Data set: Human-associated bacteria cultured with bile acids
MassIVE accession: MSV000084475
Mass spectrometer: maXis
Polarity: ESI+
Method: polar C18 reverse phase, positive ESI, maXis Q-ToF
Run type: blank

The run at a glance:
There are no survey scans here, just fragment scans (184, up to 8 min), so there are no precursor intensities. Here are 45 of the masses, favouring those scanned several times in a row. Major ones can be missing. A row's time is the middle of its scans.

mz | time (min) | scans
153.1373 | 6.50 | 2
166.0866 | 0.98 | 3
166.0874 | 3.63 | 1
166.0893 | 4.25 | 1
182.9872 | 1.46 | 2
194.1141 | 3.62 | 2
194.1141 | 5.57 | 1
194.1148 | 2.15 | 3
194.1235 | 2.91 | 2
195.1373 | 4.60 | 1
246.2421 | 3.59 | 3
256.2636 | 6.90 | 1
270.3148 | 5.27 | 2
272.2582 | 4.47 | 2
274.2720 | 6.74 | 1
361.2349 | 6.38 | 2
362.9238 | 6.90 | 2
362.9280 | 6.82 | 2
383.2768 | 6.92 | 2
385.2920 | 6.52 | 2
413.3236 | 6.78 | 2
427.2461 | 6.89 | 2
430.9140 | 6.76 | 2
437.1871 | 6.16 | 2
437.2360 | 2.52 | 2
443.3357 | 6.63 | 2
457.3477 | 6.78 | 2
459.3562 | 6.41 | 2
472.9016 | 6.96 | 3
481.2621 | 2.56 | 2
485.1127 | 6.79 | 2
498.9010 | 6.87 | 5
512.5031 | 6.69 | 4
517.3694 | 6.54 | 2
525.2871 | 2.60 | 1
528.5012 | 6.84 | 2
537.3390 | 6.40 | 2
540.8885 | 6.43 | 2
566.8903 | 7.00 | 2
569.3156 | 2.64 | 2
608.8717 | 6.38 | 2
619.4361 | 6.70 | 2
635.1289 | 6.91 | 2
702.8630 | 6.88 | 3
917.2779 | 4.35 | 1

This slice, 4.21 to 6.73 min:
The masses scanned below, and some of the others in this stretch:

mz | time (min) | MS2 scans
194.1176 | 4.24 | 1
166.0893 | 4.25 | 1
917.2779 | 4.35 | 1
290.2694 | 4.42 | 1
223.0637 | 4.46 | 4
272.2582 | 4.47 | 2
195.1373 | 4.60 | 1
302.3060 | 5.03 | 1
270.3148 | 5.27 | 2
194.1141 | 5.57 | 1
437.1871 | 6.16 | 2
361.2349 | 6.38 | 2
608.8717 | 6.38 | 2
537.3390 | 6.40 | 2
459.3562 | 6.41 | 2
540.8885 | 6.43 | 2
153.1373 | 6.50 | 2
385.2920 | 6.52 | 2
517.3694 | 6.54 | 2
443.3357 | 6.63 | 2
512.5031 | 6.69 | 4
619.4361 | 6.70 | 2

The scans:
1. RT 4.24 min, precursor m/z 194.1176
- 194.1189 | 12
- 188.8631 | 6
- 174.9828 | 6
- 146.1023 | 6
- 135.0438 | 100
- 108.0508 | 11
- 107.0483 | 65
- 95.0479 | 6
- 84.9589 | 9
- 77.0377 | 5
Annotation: The ion is C11H16NO2+. A better scan would help confirm this.
Peak formulas, by exact mass:
  m/z 77.0377 C6H5+
  m/z 107.0483 C7H7O+
  m/z 135.0438 C8H7O2+
  m/z 194.1189 precursor
Ranked candidates:
  (4-carboxyphenyl)methyl-trimethylazanium, C[N+](C)(C)Cc1ccc(C(=O)O)cc1 as [M]+ 0.13
  2-phenyl-2-(trimethylazaniumyl)acetate, C[N+](C)(C)C(C(=O)[O-])c1ccccc1 as [M+H]+ 0.03
  C[N+](C)(C)CC(=O)c1ccc(O)cc1 as [M]+ (in silico) 0.03
  something else 0.81

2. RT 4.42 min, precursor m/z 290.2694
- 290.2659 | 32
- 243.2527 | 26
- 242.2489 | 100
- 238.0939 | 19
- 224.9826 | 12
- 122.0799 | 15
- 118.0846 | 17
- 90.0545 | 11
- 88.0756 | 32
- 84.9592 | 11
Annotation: The ion is C16H36NO3+. A better scan would help confirm this.
Peak formulas, by exact mass:
  m/z 88.0756 C4H10NO+
  m/z 90.0545 C3H8NO2+
  m/z 242.2489 C15H32NO+
  m/z 290.2659 precursor

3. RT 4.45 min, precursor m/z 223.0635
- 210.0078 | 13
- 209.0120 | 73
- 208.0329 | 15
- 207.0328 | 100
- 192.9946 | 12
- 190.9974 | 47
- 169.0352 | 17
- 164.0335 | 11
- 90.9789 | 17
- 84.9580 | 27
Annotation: Ion formula probably C9H19S3+. A better scan would help confirm this. Some main peaks are unassigned, so the spectrum may be mixed.

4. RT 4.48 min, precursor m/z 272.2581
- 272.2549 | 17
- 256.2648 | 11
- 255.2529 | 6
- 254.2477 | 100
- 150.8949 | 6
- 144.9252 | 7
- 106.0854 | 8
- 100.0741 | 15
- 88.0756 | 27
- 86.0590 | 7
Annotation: C16H34NO2+; most likely C16H33NO2 as [M+H]+. No structure assigned.
Peak formulas, by exact mass:
  m/z 88.0756 C4H10NO+
  m/z 106.0854 C4H12NO2+
  m/z 254.2477 C16H32NO+

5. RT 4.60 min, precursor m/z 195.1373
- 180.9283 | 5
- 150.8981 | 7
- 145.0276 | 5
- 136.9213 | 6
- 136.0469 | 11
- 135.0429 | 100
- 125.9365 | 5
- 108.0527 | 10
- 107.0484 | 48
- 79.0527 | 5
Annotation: Ion formula probably C12H19O2+. A better scan would help confirm this. Some main peaks are unassigned, so the spectrum may be mixed.

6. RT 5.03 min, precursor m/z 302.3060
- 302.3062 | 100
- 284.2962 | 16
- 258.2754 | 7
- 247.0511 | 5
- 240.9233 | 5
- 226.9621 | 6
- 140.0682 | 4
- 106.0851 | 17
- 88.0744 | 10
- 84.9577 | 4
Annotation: C18H40NO2+; most likely C18H39NO2 as [M+H]+. No structure assigned.

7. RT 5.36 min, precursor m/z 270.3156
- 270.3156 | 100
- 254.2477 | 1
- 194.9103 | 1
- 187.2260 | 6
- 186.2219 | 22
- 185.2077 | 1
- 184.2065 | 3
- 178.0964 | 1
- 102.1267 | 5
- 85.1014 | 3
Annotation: The ion is C18H40N+. A better scan would help confirm this.
Peak formulas, by exact mass:
  m/z 85.1014 C6H13+
  m/z 102.1267 C6H16N+
  m/z 184.2065 C12H26N+
  m/z 186.2219 C12H28N+
  m/z 270.3156 precursor

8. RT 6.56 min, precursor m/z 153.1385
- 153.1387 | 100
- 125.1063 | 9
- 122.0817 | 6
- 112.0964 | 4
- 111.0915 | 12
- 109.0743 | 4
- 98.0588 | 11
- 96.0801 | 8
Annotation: The ion is C9H17N2+.
Peak formulas, by exact mass:
  m/z 96.0801 C6H10N+
  m/z 111.0915 C6H11N2+
  m/z 125.1063 C7H13N2+
  m/z 153.1387 precursor

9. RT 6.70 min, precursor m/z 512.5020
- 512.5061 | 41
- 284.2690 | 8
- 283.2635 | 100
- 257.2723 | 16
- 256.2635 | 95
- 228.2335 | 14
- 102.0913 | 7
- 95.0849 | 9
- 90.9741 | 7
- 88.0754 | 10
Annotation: The ion is C32H66NO3+.
Peak formulas, by exact mass:
  m/z 88.0754 C4H10NO+
  m/z 95.0849 C7H11+
  m/z 102.0913 C5H12NO+
  m/z 228.2335 C14H30NO+
  m/z 256.2635 C16H34NO+
  m/z 283.2635 C18H35O2+
  m/z 512.5061 precursor

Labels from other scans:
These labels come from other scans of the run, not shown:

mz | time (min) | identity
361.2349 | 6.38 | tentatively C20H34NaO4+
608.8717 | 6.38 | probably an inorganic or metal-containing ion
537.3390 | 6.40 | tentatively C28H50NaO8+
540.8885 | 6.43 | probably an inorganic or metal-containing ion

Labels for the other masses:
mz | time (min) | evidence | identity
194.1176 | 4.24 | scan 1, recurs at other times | probably C11H16NO2+ (perhaps background, or a peak's tail)
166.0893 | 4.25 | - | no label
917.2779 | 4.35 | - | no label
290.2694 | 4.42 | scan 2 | probably C16H36NO3+
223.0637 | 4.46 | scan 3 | tentatively C9H19S3+ (the spectrum may be mixed)
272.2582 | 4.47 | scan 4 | probably C16H33NO2 [M+H]+
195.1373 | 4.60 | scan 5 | tentatively C12H19O2+ (the spectrum may be mixed)
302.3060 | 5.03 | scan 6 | probably C18H39NO2 [M+H]+
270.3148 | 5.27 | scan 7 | probably C18H40N+
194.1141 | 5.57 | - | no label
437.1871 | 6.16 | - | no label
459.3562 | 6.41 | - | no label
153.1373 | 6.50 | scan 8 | C9H17N2+
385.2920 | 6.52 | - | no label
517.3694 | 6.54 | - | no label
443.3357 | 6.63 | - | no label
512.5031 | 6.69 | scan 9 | C32H66NO3+
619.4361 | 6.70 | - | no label